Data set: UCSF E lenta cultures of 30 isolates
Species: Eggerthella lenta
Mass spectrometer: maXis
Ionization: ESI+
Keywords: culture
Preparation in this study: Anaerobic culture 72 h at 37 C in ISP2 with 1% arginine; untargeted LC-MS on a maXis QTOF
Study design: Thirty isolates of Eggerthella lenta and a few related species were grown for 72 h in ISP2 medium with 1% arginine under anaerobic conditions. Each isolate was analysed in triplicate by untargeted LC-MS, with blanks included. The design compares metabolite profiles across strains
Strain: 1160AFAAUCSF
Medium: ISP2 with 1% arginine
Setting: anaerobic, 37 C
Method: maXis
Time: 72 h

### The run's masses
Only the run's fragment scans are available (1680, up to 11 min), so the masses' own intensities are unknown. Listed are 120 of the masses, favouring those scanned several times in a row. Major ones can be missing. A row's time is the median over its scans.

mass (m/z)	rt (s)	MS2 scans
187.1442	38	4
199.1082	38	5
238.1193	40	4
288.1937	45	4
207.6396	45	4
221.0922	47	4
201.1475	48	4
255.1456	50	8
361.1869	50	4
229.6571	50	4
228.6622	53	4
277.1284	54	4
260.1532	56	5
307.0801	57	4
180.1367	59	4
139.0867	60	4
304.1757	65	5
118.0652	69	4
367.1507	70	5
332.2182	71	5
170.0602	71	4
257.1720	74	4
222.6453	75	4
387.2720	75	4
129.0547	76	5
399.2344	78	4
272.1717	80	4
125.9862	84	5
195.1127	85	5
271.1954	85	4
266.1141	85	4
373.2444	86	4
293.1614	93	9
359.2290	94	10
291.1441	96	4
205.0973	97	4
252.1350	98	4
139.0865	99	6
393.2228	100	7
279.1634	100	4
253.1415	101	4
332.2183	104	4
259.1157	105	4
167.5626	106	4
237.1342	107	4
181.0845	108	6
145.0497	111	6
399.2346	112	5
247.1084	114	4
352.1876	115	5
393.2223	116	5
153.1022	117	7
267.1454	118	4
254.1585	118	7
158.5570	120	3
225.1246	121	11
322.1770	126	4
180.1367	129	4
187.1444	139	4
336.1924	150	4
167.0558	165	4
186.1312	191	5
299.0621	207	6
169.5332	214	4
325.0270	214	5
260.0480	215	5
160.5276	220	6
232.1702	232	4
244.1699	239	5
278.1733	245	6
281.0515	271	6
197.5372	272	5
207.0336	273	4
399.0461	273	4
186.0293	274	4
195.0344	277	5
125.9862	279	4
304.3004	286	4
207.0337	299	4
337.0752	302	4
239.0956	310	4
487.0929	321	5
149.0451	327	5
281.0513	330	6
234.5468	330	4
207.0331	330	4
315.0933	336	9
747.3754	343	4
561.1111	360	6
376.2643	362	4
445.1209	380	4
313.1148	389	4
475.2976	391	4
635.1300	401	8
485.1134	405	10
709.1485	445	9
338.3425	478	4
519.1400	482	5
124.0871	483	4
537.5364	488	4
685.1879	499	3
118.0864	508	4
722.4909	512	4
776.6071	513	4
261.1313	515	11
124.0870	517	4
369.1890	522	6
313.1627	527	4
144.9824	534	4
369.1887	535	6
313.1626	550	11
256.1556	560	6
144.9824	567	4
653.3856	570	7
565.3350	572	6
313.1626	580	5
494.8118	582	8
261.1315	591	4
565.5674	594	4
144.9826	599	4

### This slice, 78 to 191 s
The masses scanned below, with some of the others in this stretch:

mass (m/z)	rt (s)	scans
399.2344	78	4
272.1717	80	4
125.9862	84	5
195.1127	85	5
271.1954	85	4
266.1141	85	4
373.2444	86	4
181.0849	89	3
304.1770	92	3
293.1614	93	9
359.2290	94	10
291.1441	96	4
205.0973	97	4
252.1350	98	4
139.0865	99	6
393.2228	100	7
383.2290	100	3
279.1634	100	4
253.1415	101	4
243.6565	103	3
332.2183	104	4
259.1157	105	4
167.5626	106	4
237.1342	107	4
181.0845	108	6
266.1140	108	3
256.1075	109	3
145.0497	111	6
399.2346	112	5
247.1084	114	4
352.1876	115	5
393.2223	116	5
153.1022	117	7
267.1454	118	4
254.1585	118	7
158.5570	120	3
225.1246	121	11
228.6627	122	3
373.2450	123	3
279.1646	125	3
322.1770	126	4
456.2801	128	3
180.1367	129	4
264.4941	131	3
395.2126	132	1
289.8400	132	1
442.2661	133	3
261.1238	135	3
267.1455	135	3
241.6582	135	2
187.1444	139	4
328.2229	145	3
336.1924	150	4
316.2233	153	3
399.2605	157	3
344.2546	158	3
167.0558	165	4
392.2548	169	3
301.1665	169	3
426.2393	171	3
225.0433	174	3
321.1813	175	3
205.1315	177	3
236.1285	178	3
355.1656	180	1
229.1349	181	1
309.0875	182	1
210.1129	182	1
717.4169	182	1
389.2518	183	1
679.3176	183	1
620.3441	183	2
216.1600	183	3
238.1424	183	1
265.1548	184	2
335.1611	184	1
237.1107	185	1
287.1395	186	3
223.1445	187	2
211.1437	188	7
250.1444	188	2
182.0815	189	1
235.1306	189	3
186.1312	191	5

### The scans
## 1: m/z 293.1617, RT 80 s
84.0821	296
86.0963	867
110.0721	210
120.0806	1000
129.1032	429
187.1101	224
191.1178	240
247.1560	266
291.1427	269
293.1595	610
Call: Losses from the precursor: CH2O2 to 247.1560. By mass alone: 129.1032 C6H13N2O+, 120.0806 C8H10N+, 86.0963 C5H12N+. Tentative formulas, best first: C14H21N4O3+, score 0.27. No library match.

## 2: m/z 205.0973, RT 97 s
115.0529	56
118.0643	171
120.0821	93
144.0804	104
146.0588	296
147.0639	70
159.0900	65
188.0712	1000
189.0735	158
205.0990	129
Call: [M+H]+ of C11H12N2O2, probably Tryptophan, NC(Cc1c[nH]c2ccccc12)C(=O)O. Likely class: Indoles and derivatives. This scan alone may not settle the call.
Assigned peaks: 118.0643 = C8H8N+ (*c1c[nH]c2ccccc12); 144.0804 = C10H10N+ (CH3NO2 lost); 188.0712 = C11H10NO2+ (NH3 lost); 205.0990 = C11H13N2O2+ precursor
Candidates for C11H12N2O2 [M+H]+, with the chance of each: Tryptophan, NC(Cc1c[nH]c2ccccc12)C(=O)O 81%; none of these 19%

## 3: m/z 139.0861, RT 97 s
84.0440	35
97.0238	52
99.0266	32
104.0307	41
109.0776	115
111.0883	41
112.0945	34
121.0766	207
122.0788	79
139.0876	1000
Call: Composition C7H11N2O+; not identified further. This scan alone may not settle the call.

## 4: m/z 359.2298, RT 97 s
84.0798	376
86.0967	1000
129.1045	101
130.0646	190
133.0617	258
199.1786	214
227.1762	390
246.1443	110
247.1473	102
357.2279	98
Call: Best ion formula, uncertain: C16H31N4O5+.
Assigned peaks: 86.0967 = C5H12N+; 130.0646 = C9H8N+; 133.0617 = C4H9N2O3+; 227.1762 = C12H23N2O2+; 246.1443 = C10H20N3O4+
Candidates for C16H30N4O5 [M+H]+, with the chance of each: Ile-Ile-Asn, CCC(C)C(N)C(=O)NC(C(=O)NC(CC(N)=O)C(=O)O)C(C)CC 14%; Leu-Ile-Asn, CCC(C)C(NC(=O)C(N)CC(C)C)C(=O)NC(CC(N)=O)C(=O)O 11%; Ile-Leu-Asn, CCC(C)C(N)C(=O)NC(CC(C)C)C(=O)NC(CC(N)=O)C(=O)O 9%; CCC(C)C(N)C(=O)NC(C(=O)NCC(=O)NCC(=O)O)C(C)CC 5%; none of these 61%

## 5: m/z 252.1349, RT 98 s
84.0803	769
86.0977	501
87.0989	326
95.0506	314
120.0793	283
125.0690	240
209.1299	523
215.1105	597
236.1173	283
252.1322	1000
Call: Losses from the precursor: HNCO to 209.1299. By mass alone: 84.0803 C5H10N+. No formula scored well. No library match.

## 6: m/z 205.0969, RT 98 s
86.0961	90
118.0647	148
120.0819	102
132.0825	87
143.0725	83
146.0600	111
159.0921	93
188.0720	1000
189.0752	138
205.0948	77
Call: Level 3: C11H12N2O2 | [M+H]+ | Tryptophan or isomer | NC(Cc1c[nH]c2ccccc12)C(=O)O Ambiguous: O=C(O)CNCc1c[nH]c2ccccc12 fits too. Compound class: Indoles and derivatives.
Assigned peaks: 118.0647 = C8H8N+ (C3H5NO2 lost); 146.0600 = C9H8NO+ (C2H5NO lost); 159.0921 = C10H11N2+ (CH2O2 lost); 188.0720 = C11H10NO2+ (NH3 lost)

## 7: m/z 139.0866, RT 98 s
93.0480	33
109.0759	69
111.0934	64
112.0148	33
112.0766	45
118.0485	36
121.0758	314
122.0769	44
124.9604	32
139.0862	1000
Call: Ion C7H11N2O+, likely [M+H]+ of C7H10N2O; structure open.
Assigned peaks: 109.0759 = C6H9N2+ (CH2O lost); 112.0766 = C6H10NO+ (HCN lost); 121.0758 = C7H9N2+ (H2O lost); 139.0862 = C7H11N2O+ precursor
Candidates for C7H10N2O [M+H]+, with the chance of each: 4-ethyl-1-hydroxypyridin-2-imine, CCc1ccn(O)c(=N)c1 13%; CCc1cncc(CO)n1 (in silico) 10%; (5-cyclopropyl-1H-imidazol-2-yl)methanol, OCc1ncc(C2CC2)[nH]1 4%; [2-(methylamino)-3-pyridinyl]methanol, CNc1ncccc1CO 4%; none of these 69%

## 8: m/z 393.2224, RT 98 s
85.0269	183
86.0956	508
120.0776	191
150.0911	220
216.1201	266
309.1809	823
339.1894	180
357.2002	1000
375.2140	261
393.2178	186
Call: Best ion formula, uncertain: C17H33N2O8+. This scan alone may not settle the call.
Assigned peaks: 86.0956 = C5H12N+; 150.0911 = C9H12NO+; 309.1809 = C16H25N2O4+; 375.2140 = C17H31N2O7+ (H2O lost)

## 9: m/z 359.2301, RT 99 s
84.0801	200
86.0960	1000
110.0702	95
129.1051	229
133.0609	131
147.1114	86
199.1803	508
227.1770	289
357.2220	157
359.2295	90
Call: [M+H]+ of C16H30N4O5; a weak lead is Ile-Leu-Asn, CCC(C)C(N)C(=O)NC(CC(C)C)C(=O)NC(CC(N)=O)C(=O)O or something close to it. Likely class: Polypeptides.
Assigned peaks: 84.0801 = C5H10N+; 86.0960 = C5H12N+; 133.0609 = C4H9N2O3+; 199.1803 = C11H23N2O+; 227.1770 = C12H23N2O2+; 359.2295 = C16H31N4O5+ precursor
Candidates for C16H30N4O5 [M+H]+, with the chance of each: Ile-Leu-Asn, CCC(C)C(N)C(=O)NC(CC(C)C)C(=O)NC(CC(N)=O)C(=O)O 5%; Leu-Ile-Asn, CCC(C)C(NC(=O)C(N)CC(C)C)C(=O)NC(CC(N)=O)C(=O)O 4%; Leu-Leu-Asn, CC(C)CC(N)C(=O)NC(CC(C)C)C(=O)NC(CC(N)=O)C(=O)O 4%; Ile-Ile-Asn, CCC(C)C(N)C(=O)NC(C(=O)NC(CC(N)=O)C(=O)O)C(C)CC 3%; none of these 84%

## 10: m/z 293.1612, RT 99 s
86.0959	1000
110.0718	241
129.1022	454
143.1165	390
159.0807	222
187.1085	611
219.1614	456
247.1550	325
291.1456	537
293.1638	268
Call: Best ion formula, uncertain: C14H21N4O3+.
Assigned peaks: 86.0959 = C5H12N+; 110.0718 = C5H8N3+; 129.1022 = C6H13N2O+; 159.0807 = C11H11O+; 187.1085 = C8H15N2O3+; 219.1614 = C12H19N4+ (C2H2O3 lost); 247.1550 = C13H19N4O+ (CH2O2 lost); 293.1638 = C14H21N4O3+ precursor

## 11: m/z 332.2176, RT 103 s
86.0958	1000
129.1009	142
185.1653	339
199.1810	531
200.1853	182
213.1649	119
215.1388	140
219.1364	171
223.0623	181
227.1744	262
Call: Ion C15H30N3O5+, likely [M+H]+ of C15H29N3O5; structure open.
Assigned peaks: 86.0958 = C5H12N+; 185.1653 = C10H21N2O+; 199.1810 = C11H23N2O+; 215.1388 = C10H19N2O3+; 219.1364 = C12H17N3O+•; 227.1744 = C12H23N2O2+

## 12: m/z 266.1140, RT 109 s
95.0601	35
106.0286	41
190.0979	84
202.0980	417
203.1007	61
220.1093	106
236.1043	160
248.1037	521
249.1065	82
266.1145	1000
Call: Ion C12H16N3O4+, likely [M+H]+ of C12H15N3O4; structure open.
Assigned peaks: 95.0601 = C5H7N2+; 106.0286 = C6H4NO+; 190.0979 = C10H12N3O+ (C2H4O3 lost); 202.0980 = C11H12N3O+ (CH2O2 + H2O lost); 220.1093 = C11H14N3O2+ (CH2O2 lost); 236.1043 = C11H14N3O3+ (CH2O lost); 248.1037 = C12H14N3O3+ (H2O lost); 266.1145 = C12H16N3O4+ precursor

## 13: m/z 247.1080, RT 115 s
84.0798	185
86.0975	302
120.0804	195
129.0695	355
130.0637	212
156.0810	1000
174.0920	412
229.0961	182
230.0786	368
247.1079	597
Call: Ion C13H15N2O3+, likely [M+H]+ of C13H14N2O3; structure open.
Assigned peaks: 120.0804 = C8H10N+; 129.0695 = C10H9+; 156.0810 = C11H10N+ (C2H5NO3 lost); 174.0920 = C11H12NO+ (C2H3NO2 lost); 247.1079 = C13H15N2O3+ precursor
Candidates for C13H14N2O3 [M+H]+, with the chance of each: O=C(O)C1Cc2c([nH]c3ccccc23)C(CO)N1 17%; none of these 83%

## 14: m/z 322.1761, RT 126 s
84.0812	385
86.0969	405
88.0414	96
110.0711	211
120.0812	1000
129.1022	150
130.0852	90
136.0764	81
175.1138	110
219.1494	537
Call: Ion C16H24N3O4+, likely [M+H]+ of C16H23N3O4; structure open.
Assigned peaks: 84.0812 = C5H10N+; 86.0969 = C5H12N+; 110.0711 = C5H8N3+; 120.0812 = C8H10N+; 129.1022 = C6H13N2O+; 136.0764 = C8H10NO+; 219.1494 = C13H19N2O+
Candidates for C16H23N3O4 [M+H]+, with the chance of each: Phe-Val-Gly, CC(C)C(NC(=O)C(N)Cc1ccccc1)C(=O)NCC(=O)O 17%; Val-Phe-Gly, CC(C)C(N)C(=O)NC(Cc1ccccc1)C(=O)NCC(=O)O 8%; Phe-Gly-Val, CC(C)C(NC(=O)CNC(=O)C(N)Cc1ccccc1)C(=O)O 4%; none of these 71%

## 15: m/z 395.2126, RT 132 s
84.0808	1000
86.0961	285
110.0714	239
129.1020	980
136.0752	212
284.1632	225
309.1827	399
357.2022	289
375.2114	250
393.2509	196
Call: By mass alone: 86.0961 C5H12N+, 84.0808 C5H10N+. No formula scored well. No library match.

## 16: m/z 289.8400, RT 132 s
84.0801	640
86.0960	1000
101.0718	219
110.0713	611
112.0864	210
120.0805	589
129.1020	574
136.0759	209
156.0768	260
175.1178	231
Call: By mass alone: 86.0960 C5H12N+, 84.0801 C5H10N+. No formula scored well. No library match.

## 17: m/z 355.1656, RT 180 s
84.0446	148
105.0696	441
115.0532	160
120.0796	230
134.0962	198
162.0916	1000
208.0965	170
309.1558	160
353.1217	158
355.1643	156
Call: Ion C20H23N2O4+, likely [M+H]+ of C20H22N2O4; structure open.
Assigned peaks: 84.0446 = C4H6NO+; 105.0696 = C8H9+; 134.0962 = C9H12N+; 162.0916 = C10H12NO+; 208.0965 = C11H14NO3+; 355.1643 = C20H23N2O4+ precursor
Candidates for C20H22N2O4 [M+H]+, with the chance of each: CC(=O)NC(Cc1ccccc1)C(=O)NC(Cc1ccccc1)C(=O)O 20%; none of these 80%

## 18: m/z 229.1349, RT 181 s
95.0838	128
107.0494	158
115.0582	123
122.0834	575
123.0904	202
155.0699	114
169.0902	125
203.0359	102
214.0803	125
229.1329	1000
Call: Best ion formula, uncertain: C14H17N2O+. This scan alone may not settle the call.

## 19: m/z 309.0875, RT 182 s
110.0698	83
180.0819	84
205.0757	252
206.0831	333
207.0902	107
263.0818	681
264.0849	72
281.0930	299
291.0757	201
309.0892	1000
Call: Tentatively Flazin, O=C(O)c1cc2c([nH]c3ccccc32)c(-c2ccc(CO)o2)n1 (C17H12N2O4, [M+H]+).
Assigned peaks: 180.0819 = C13H10N+; 205.0757 = C14H9N2+; 206.0831 = C14H10N2+•; 263.0818 = C16H11N2O2+ (CH2O2 lost); 281.0930 = C16H13N2O3+ (CO lost); 291.0757 = C17H11N2O3+ (H2O lost); 309.0892 = C17H13N2O4+ precursor
Candidates for C17H12N2O4 [M+H]+, with the chance of each: Flazin, O=C(O)c1cc2c([nH]c3ccccc32)c(-c2ccc(CO)o2)n1 51%; O=C1c2ncccc2-c2[nH]c(=O)c3cc(CO)c(CO)cc3c21 3%; none of these 46%

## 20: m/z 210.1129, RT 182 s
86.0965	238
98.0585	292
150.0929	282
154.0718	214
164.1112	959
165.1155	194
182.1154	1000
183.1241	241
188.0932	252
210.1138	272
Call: Composition C11H16NO3+; not identified further.

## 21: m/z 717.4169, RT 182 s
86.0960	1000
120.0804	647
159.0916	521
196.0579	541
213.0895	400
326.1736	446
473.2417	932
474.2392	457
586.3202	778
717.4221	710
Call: Ion C36H57N6O9+, likely [M+H]+ of C36H56N6O9; structure open.
Assigned peaks: 86.0960 = C5H12N+; 120.0804 = C8H10N+; 159.0916 = C10H11N2+; 213.0895 = C10H9N6+; 473.2417 = C24H33N4O6+; 474.2392 = C25H34N2O7+•; 717.4221 = C36H57N6O9+ precursor

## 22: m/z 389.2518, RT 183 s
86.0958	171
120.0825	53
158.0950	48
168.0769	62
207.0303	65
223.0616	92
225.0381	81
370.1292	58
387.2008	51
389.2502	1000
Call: By mass alone: 86.0958 C5H12N+. No formula scored well. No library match.

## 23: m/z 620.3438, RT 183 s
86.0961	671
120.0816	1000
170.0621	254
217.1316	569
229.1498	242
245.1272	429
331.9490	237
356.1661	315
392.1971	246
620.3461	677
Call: By mass alone: 120.0816 C8H10N+, 86.0961 C5H12N+. No formula scored well. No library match.

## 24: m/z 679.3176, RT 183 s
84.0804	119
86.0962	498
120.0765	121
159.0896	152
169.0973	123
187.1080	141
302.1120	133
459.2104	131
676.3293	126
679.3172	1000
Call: By mass alone: 86.0962 C5H12N+, 84.0804 C5H10N+. No formula scored well. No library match.

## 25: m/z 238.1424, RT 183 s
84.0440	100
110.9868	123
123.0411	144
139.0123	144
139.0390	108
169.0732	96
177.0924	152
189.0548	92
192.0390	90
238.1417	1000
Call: Composition C11H21NNaO3+; not identified further. Another ion of the same compound would help confirm this.

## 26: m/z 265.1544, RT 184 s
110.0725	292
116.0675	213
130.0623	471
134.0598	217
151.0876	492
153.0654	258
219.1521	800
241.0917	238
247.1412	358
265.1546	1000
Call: Composition C14H21N2O3+; not identified further. This scan alone may not settle the call.

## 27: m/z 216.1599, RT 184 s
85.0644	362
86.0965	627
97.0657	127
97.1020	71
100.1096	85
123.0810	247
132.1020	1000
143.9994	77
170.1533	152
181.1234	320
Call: Ion C11H22NO3+, likely [M+H]+ of C11H21NO3; structure open. Likely class: Carboxylic acids and derivatives.
Assigned peaks: 85.0644 = C5H9O+; 86.0965 = C5H12N+; 97.0657 = C6H9O+; 97.1020 = C7H13+; 123.0810 = C8H11O+; 132.1020 = C6H14NO2+ (C5H8O lost); 170.1533 = C10H20NO+ (CH2O2 lost); 181.1234 = C11H17O2+ (H2O + NH3 lost)

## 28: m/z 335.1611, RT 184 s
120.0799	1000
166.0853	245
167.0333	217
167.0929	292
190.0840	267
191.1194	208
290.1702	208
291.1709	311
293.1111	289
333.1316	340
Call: Best ion formula, uncertain: C17H23N2O5+. This scan alone may not settle the call.

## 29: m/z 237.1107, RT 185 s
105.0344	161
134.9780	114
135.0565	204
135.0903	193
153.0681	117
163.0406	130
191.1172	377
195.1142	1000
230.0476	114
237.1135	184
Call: Best ion formula, uncertain: C11H18NaO4+. This scan alone may not settle the call. Much of the strong signal is not assigned to this ion.

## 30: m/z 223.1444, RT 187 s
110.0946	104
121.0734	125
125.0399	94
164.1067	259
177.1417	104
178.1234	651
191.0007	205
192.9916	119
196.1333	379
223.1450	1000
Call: Best ion formula, uncertain: C12H19N2O2+.

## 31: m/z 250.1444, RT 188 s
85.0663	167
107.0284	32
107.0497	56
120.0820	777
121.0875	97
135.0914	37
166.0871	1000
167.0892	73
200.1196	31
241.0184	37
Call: Composition C14H20NO3+; not identified further. This scan alone may not settle the call.
Assigned peaks: 107.0497 = C7H7O+; 120.0820 = C8H10N+; 166.0871 = C9H12NO2+ (C5H8O lost)

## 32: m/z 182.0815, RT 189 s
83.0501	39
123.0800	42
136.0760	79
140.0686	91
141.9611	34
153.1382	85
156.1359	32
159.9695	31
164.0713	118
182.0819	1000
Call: Ion C9H12NO3+, likely [M+H]+ of C9H11NO3; structure open.

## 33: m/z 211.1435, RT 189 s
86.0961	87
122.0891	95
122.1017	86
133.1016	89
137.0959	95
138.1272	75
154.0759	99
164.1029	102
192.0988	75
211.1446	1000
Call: Composition C11H19N2O2+; not identified further. This scan alone may not settle the call.

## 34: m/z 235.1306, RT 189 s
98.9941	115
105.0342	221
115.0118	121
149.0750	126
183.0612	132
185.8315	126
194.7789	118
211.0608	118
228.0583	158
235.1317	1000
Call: Composition C12H20NaO3+; not identified further. Another ion of the same compound would help confirm this.

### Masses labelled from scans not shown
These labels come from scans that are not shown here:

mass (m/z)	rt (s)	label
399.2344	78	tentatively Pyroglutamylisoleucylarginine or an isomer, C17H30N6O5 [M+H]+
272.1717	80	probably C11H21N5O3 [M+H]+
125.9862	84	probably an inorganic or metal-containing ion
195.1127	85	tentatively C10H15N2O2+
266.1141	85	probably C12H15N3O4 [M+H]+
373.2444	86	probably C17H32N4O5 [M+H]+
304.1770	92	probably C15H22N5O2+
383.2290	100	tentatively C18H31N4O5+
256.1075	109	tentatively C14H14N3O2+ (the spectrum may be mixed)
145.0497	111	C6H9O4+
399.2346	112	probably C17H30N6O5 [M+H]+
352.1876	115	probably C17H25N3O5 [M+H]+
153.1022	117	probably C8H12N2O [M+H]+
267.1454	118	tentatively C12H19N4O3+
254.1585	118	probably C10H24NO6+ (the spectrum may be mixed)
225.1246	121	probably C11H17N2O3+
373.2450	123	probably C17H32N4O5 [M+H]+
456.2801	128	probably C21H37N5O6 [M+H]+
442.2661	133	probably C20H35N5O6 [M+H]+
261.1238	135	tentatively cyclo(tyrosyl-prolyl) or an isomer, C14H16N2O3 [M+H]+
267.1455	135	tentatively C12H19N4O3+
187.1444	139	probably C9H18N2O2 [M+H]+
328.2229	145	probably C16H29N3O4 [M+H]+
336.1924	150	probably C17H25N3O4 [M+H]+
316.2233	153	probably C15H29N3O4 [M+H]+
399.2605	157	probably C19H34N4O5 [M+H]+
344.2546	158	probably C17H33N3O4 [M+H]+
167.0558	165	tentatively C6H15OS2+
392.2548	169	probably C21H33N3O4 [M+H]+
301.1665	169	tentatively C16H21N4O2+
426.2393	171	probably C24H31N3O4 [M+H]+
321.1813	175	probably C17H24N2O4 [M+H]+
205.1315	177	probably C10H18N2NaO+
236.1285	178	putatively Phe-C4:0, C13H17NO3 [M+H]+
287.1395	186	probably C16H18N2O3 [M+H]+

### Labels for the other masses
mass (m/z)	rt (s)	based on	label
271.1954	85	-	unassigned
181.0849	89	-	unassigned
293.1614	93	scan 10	tentatively C14H21N4O3+
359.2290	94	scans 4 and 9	tentatively Ile-Leu-Asn or an isomer, C16H30N4O5 [M+H]+
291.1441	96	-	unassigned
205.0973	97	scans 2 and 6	likely Tryptophan, C11H12N2O2 [M+H]+
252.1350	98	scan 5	unassigned
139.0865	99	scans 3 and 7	probably C7H10N2O [M+H]+
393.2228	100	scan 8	tentatively C17H33N2O8+
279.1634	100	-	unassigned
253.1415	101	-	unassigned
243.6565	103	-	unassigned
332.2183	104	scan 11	probably C15H29N3O5 [M+H]+
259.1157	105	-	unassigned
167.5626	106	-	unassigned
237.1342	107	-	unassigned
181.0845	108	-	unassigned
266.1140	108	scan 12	probably C12H15N3O4 [M+H]+
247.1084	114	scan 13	probably C13H14N2O3 [M+H]+
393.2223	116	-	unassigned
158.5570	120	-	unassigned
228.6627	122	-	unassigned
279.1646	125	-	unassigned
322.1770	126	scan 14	probably C16H23N3O4 [M+H]+
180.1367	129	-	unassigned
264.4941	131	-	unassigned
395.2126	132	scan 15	unassigned
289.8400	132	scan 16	unassigned
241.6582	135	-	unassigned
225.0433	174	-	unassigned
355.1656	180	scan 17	probably C20H22N2O4 [M+H]+
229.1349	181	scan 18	tentatively C14H17N2O+
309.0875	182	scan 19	tentatively Flazin, C17H12N2O4 [M+H]+
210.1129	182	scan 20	probably C11H16NO3+
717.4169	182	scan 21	probably C36H56N6O9 [M+H]+
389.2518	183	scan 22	unassigned
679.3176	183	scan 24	unassigned
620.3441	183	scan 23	unassigned
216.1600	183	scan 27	probably C11H21NO3 [M+H]+
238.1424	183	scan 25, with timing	probably [M+Na]+ of the molecule that gives 216.1600 (C11H21NO3)
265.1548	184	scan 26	probably C14H21N2O3+
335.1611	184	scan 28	tentatively C17H23N2O5+
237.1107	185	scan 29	tentatively C11H18NaO4+ (the spectrum may be mixed)
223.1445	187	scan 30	tentatively C12H19N2O2+
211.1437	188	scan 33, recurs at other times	probably C11H19N2O2+ (perhaps background, or a peak's tail)
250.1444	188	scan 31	probably C14H20NO3+
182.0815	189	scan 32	probably C9H11NO3 [M+H]+
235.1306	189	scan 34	probably C12H20NaO3+
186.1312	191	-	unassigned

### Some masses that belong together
- At 183 s, 2 masses probably come from one molecule, C11H21NO3: 216.1600 [M+H]+ and 238.1424 [M+Na]+.